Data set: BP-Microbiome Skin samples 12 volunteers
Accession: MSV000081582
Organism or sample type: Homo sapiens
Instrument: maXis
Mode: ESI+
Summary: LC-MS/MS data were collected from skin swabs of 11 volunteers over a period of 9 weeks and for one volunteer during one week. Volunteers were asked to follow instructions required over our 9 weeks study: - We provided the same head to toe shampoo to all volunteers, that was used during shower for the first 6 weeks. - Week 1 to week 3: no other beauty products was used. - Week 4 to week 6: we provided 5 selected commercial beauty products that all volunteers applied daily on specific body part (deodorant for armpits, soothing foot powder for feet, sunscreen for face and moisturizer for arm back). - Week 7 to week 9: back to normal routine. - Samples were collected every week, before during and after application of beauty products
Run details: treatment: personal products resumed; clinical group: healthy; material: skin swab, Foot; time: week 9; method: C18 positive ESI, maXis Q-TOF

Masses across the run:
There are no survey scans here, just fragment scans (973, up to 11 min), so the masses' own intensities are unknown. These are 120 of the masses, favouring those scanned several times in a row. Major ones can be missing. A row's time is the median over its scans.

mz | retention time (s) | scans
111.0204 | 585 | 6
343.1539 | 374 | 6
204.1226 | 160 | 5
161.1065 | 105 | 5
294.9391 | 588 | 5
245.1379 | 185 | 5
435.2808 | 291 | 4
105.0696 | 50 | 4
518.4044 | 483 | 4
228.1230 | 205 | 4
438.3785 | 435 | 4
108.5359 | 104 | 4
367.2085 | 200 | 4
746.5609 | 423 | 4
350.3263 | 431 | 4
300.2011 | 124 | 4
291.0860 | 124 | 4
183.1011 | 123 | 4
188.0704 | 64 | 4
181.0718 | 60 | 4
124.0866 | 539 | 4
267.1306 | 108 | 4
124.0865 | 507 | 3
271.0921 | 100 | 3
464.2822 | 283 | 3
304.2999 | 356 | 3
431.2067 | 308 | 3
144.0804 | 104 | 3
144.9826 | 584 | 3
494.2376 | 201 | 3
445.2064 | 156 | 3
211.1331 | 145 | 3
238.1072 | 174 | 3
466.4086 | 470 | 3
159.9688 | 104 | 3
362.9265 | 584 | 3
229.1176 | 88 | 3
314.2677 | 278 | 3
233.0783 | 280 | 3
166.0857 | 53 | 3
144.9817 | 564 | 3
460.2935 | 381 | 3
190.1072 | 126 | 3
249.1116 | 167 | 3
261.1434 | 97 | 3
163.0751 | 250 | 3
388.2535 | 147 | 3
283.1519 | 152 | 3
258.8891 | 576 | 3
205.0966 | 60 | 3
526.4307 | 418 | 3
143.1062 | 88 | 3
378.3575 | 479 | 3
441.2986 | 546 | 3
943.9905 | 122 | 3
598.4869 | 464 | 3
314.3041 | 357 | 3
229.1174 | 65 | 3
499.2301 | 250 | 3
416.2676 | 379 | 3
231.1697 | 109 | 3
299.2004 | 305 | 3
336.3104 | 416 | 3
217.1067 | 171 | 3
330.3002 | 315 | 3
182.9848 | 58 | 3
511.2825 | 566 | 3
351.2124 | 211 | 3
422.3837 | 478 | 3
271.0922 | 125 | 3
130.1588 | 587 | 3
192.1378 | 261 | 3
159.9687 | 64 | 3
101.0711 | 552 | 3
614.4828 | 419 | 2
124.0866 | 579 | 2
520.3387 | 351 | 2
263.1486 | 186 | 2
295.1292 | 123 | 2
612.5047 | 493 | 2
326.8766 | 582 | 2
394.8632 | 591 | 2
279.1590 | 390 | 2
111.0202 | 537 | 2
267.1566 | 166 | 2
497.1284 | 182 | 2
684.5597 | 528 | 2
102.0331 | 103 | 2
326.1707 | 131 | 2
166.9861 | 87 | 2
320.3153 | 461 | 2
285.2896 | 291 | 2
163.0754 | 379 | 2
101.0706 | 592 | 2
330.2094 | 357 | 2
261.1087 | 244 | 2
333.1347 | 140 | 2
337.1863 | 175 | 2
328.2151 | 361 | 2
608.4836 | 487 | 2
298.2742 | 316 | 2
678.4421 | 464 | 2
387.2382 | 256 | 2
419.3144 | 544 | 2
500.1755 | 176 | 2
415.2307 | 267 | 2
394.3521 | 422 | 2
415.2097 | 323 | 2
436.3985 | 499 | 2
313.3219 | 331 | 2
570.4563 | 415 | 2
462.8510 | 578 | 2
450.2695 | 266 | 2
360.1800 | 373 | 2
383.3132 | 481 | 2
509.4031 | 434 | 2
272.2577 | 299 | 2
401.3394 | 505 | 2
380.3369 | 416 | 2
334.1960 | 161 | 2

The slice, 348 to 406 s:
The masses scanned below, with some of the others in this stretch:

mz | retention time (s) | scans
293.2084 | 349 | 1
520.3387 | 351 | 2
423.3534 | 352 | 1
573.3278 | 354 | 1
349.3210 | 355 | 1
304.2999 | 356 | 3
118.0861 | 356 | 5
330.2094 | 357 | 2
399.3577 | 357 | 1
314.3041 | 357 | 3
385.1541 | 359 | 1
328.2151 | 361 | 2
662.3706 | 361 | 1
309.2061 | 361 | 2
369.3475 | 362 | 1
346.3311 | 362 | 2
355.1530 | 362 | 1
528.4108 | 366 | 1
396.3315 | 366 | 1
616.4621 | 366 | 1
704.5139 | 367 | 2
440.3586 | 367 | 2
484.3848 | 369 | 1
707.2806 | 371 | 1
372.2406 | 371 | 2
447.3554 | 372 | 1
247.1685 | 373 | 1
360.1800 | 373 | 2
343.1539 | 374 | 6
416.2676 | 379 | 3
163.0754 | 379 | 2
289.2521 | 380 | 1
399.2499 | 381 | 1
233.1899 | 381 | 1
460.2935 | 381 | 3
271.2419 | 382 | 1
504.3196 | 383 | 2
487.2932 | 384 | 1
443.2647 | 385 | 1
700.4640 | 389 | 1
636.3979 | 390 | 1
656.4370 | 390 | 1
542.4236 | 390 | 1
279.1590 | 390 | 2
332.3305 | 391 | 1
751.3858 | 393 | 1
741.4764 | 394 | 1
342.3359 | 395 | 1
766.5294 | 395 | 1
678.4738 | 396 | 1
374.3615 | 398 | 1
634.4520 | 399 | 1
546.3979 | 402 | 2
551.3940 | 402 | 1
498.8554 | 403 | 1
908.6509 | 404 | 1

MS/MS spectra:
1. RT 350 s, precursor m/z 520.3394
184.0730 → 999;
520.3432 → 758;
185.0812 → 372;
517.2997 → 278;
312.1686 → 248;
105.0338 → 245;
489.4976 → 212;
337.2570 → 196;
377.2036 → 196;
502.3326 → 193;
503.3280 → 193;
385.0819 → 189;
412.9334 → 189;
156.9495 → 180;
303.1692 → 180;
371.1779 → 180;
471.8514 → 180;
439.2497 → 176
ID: Best ion formula, uncertain: C26H51NO7P+.

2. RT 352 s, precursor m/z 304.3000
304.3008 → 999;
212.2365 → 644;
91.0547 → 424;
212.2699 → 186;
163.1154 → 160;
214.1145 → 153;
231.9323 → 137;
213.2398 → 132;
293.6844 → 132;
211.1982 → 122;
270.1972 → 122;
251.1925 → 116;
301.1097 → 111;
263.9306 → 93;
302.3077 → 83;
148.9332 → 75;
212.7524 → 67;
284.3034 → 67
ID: Ion formula C21H38N+; adduct and structure open.

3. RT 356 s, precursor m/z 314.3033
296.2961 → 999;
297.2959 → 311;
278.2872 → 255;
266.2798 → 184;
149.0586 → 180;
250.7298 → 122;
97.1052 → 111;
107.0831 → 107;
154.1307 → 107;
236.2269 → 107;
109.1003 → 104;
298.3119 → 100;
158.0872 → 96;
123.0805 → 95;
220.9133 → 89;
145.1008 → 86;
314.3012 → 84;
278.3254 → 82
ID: Ion formula C19H40NO2+; adduct and structure open. A better scan would help confirm this.

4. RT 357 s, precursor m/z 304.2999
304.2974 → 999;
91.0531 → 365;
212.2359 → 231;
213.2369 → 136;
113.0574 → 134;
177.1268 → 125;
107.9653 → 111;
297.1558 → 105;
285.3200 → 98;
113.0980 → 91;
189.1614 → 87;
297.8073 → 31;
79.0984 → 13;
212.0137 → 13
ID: Ion formula C21H38N+; adduct and structure open.

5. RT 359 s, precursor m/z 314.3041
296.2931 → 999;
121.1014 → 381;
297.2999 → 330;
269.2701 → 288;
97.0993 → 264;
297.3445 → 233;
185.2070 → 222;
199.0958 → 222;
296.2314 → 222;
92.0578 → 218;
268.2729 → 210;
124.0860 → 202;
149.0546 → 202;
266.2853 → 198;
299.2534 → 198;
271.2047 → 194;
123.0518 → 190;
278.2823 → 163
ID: Ion C19H40NO2+, likely [M+H]+ of C19H39NO2; structure open. Some main peaks are unassigned, so the spectrum may be mixed.

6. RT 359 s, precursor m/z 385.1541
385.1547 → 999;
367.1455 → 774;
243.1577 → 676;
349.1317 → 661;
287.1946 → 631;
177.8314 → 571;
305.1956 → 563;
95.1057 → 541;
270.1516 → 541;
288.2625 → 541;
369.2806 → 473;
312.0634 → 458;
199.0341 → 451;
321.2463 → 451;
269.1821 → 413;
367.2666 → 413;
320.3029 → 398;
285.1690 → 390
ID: Losses from the precursor: H2O to 367.1455, 2 H2O to 349.1317, SO3 to 305.1956. No formula scored well. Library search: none.

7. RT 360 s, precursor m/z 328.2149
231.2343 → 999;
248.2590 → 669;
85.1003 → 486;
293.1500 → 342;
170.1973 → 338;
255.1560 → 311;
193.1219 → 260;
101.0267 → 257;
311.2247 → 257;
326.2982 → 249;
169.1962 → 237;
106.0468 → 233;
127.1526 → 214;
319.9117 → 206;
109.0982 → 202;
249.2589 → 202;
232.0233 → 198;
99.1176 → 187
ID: Losses from the precursor: SO3 to 248.2590. Small ions: 169.1962 C12H25+, 99.1176 C7H15+, 85.1003 C6H13+. No formula scored well. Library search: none.

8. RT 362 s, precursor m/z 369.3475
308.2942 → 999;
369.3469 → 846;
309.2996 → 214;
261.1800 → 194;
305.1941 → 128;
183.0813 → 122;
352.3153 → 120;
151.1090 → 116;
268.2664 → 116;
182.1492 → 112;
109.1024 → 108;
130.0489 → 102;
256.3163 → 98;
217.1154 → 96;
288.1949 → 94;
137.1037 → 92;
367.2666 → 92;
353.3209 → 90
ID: Best ion formula, uncertain: C22H45N2O2+.

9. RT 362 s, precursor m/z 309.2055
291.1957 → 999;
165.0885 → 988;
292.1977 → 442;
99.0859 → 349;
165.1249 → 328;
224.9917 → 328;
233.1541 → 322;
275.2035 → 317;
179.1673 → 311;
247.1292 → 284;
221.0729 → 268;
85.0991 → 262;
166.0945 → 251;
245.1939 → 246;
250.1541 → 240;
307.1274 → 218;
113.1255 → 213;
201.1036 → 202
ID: Best ion formula, uncertain: C18H29O4+. A better scan would help confirm this. Some main peaks are unassigned, so the spectrum may be mixed.

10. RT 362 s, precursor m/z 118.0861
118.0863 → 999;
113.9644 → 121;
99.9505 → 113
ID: Best ion formula, uncertain: C5H12NO2+.

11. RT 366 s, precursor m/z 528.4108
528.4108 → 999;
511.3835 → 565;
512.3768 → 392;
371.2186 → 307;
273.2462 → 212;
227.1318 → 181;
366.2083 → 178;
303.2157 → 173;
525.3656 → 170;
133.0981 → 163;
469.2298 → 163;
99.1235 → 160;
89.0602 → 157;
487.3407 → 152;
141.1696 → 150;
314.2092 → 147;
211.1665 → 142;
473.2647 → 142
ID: Losses from the precursor: NH3 to 511.3835. Small ions: 89.0602 C4H9O2+. No formula scored well. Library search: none.

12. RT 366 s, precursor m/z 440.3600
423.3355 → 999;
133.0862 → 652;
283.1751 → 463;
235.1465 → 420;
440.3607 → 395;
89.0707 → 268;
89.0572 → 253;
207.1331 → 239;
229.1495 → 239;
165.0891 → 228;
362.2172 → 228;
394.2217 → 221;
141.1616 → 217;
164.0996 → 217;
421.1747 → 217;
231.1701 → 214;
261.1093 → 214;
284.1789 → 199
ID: Best ion formula, uncertain: C22H50NO7+. Some main peaks are unassigned, so the spectrum may be mixed.

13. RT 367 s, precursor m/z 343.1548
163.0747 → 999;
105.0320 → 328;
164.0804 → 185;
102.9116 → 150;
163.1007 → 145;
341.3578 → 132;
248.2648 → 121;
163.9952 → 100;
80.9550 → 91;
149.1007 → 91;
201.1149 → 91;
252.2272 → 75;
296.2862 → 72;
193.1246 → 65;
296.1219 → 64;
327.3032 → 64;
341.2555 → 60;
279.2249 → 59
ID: [M+H]+ of C20H22O5; best candidate, uncertain: Di(propylene glycol) dibenzoate, CC(COCC(C)OC(=O)c1ccccc1)OC(=O)c1ccccc1.
Peak formulas, by exact mass: 105.0320 C7H5O+; 163.0747 C10H11O2+ loss of C10H12O3
Candidates for C20H22O5 [M+H]+, with the chance of each: Di(propylene glycol) dibenzoate, CC(COCC(C)OC(=O)c1ccccc1)OC(=O)c1ccccc1 (0.63); 2-(2-benzoyloxypropoxy)propyl benzoate, CC(COC(=O)c1ccccc1)OCC(C)OC(=O)c1ccccc1 (0.08); 3-(3-benzoyloxypropoxy)propyl benzoate, O=C(OCCCOCCCOC(=O)c1ccccc1)c1ccccc1 (0.06); something else (0.23)

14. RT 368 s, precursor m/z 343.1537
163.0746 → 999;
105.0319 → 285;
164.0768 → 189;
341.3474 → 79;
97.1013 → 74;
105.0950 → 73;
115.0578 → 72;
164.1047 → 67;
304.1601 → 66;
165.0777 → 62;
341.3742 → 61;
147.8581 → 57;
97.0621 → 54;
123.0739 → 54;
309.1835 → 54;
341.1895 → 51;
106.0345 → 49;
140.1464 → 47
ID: [M+H]+ of C20H22O5; best candidate, uncertain: Di(propylene glycol) dibenzoate, CC(COCC(C)OC(=O)c1ccccc1)OC(=O)c1ccccc1. A better scan would help confirm this.
Peak formulas, by exact mass: 97.1013 C7H13+; 163.0746 C10H11O2+ loss of C10H12O3
Candidates for C20H22O5 [M+H]+, with the chance of each: Di(propylene glycol) dibenzoate, CC(COCC(C)OC(=O)c1ccccc1)OC(=O)c1ccccc1 (0.67); 2-(2-benzoyloxypropoxy)propyl benzoate, CC(COC(=O)c1ccccc1)OCC(C)OC(=O)c1ccccc1 (0.07); 3-(3-benzoyloxypropoxy)propyl benzoate, O=C(OCCCOCCCOC(=O)c1ccccc1)c1ccccc1 (0.06); something else (0.20)

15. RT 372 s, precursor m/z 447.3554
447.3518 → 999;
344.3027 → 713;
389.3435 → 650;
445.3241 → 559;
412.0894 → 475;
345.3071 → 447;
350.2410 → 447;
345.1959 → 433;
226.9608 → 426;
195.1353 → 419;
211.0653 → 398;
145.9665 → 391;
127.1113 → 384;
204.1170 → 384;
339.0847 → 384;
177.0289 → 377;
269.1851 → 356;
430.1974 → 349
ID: Best ion formula, uncertain: C25H48N2NaO3+. Another ion of the same compound would help confirm this. Some main peaks are unassigned, so the spectrum may be mixed.

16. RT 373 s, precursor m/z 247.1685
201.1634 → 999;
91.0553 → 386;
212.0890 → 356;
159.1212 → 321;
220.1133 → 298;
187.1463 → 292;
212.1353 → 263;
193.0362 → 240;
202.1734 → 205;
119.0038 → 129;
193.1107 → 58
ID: Losses from the precursor: CH2O2 to 201.1634, C2H4O2 to 187.1463. No formula scored well. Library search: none.

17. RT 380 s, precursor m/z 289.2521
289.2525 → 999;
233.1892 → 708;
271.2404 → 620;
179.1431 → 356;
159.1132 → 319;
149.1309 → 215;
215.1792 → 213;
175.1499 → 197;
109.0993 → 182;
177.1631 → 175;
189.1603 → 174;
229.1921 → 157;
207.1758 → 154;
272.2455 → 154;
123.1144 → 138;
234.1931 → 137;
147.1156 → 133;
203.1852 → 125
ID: Ion formula C20H33O+; adduct and structure open. Likely class: Prenol lipids.
Peak formulas, by exact mass: 147.1156 C11H15+ loss of C9H18O; 149.1309 C11H17+ loss of C9H16O; 177.1631 C13H21+ loss of C7H12O; 179.1431 C12H19O+ loss of C8H14; 207.1758 C14H23O+ loss of C6H10; 215.1792 C16H23+ loss of C4H10O; 233.1892 C16H25O+ loss of C4H8; 271.2404 C20H31+ loss of H2O; 289.2525 precursor

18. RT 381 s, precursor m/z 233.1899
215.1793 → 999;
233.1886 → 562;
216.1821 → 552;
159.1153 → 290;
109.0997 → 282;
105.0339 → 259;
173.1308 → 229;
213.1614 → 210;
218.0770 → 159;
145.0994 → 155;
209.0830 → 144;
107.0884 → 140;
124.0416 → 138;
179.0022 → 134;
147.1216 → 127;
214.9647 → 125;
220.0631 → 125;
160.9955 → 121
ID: Ion formula C16H25O+; adduct and structure open.

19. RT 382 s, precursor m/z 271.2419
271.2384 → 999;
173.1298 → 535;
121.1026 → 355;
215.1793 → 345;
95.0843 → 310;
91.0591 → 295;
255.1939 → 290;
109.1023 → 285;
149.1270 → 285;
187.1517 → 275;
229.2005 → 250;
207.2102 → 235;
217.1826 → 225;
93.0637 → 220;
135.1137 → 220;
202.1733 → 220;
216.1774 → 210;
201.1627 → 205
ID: Losses from the precursor: C4H8 to 215.1793. Small ions: 109.1023 C8H13+. No formula scored well. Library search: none.

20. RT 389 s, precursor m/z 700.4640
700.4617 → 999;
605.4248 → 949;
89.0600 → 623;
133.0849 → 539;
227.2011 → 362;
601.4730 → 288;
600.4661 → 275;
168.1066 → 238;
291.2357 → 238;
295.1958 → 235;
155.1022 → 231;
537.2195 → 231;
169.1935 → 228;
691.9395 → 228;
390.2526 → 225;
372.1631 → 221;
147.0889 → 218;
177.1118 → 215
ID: Best ion formula, uncertain: C35H67NNaO11+. Another ion of the same compound would help confirm this.
Peak formulas, by exact mass: 89.0600 C4H9O2+; 133.0849 C6H13O3+; 169.1935 C12H25+; 177.1118 C8H17O4+; 227.2011 C14H27O2+; 700.4617 precursor

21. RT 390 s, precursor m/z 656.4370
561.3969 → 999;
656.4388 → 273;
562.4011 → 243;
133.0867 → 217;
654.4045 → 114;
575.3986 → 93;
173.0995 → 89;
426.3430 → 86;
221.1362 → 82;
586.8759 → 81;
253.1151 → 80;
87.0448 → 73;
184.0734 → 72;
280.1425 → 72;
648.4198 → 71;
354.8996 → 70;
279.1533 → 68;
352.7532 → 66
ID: Small ions: 87.0448 C4H7O2+. No formula scored well. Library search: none.

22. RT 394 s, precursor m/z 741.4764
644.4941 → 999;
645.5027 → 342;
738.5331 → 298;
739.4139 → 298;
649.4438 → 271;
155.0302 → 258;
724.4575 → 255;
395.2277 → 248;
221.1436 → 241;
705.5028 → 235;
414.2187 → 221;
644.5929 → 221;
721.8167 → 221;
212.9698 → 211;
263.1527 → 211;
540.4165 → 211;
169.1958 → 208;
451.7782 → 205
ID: Losses from the precursor: HCl to 705.5028. Small ions: 169.1958 C12H25+. No formula scored well. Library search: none.

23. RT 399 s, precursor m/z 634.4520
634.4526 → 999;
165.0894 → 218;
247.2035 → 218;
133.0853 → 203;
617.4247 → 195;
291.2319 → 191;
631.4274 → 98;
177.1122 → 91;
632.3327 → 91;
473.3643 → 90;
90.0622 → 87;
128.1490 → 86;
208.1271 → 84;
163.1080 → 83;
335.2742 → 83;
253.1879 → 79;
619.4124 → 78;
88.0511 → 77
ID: Ion formula C33H64NO10+; adduct and structure open.
Peak formulas, by exact mass: 133.0853 C6H13O3+; 165.0894 C10H13O2+; 177.1122 C8H17O4+; 247.2035 C17H27O+; 291.2319 C19H31O2+; 335.2742 C25H35+; 473.3643 C30H49O4+; 617.4247 C33H61O10+ loss of NH3; 634.4526 precursor

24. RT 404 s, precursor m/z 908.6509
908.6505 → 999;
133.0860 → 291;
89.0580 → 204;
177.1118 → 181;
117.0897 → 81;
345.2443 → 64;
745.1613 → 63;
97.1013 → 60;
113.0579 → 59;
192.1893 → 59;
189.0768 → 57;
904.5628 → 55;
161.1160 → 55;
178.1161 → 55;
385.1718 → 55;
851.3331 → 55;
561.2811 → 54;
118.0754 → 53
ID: Small ions: 97.1013 C7H13+. No formula scored well. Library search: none.

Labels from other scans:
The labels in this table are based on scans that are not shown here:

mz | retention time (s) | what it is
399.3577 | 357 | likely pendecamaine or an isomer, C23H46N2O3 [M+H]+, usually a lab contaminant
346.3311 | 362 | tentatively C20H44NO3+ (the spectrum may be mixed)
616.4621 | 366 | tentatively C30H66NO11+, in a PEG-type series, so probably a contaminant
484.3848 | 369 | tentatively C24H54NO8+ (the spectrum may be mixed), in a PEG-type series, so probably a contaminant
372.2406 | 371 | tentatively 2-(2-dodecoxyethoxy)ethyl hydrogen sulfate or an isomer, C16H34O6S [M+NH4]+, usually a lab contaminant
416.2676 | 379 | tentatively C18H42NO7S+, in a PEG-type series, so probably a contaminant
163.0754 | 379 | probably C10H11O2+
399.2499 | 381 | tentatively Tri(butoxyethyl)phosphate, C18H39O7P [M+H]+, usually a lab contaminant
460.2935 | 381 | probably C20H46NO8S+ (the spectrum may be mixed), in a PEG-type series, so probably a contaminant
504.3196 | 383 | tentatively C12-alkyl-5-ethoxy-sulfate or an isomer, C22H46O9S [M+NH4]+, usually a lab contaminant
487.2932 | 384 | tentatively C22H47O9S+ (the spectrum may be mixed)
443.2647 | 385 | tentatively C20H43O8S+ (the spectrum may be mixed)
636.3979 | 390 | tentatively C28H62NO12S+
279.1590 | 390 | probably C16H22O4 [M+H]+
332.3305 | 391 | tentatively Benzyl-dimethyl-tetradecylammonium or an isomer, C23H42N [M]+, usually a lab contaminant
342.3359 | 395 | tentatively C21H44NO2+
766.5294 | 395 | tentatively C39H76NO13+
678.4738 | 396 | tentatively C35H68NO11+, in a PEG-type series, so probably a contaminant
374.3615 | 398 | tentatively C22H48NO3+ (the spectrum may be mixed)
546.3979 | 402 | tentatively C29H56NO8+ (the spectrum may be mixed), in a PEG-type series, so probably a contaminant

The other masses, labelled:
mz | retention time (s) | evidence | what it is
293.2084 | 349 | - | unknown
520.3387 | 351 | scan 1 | tentatively C26H51NO7P+
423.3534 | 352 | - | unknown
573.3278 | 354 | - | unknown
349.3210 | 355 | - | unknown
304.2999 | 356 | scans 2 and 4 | probably C21H38N+
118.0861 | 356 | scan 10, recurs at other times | tentatively C5H12NO2+ (perhaps background, or a peak's tail)
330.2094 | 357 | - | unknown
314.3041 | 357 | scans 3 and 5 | probably C19H39NO2 [M+H]+ (the spectrum may be mixed)
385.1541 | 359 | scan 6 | unknown
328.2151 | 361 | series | probably a PEG-type polymer or detergent, one of a series with steps of C2H4O
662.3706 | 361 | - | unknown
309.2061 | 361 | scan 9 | tentatively C18H29O4+ (the spectrum may be mixed)
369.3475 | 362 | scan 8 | tentatively C22H45N2O2+
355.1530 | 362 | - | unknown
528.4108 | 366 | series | probably a PEG-type polymer or detergent, one of a series with steps of C2H4O
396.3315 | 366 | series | probably a PEG-type polymer or detergent, one of a series with steps of C2H4O
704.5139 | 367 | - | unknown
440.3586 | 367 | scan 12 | tentatively C22H50NO7+ (the spectrum may be mixed), in a PEG-type series, so probably a contaminant
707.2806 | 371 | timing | probably [2M+Na]+ of the molecule that gives 343.1539 (tentatively Di(propylene glycol) dibenzoate), usually a lab contaminant
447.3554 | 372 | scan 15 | tentatively C25H48N2NaO3+ (the spectrum may be mixed)
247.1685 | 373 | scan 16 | unknown
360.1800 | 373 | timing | probably [M+NH4]+ of the molecule that gives 343.1539 (tentatively Di(propylene glycol) dibenzoate), usually a lab contaminant
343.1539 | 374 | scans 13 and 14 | tentatively Di(propylene glycol) dibenzoate, C20H22O5 [M+H]+, usually a lab contaminant
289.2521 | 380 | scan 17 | C20H33O+
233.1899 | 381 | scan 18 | probably C16H25O+
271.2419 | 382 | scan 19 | unknown
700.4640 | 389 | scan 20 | tentatively C35H67NNaO11+
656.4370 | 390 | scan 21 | unknown
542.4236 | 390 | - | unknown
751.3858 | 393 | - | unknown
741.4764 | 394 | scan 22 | unknown
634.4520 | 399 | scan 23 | C33H64NO10+, in a PEG-type series, so probably a contaminant
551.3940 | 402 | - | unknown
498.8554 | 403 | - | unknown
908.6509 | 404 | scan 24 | unknown

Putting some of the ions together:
- At 374 s, 3 masses probably come from one molecule, tentatively Di(propylene glycol) dibenzoate (C20H22O5), usually a lab contaminant: 343.1539 [M+H]+, 360.1800 [M+NH4]+ and 707.2806 [2M+Na]+.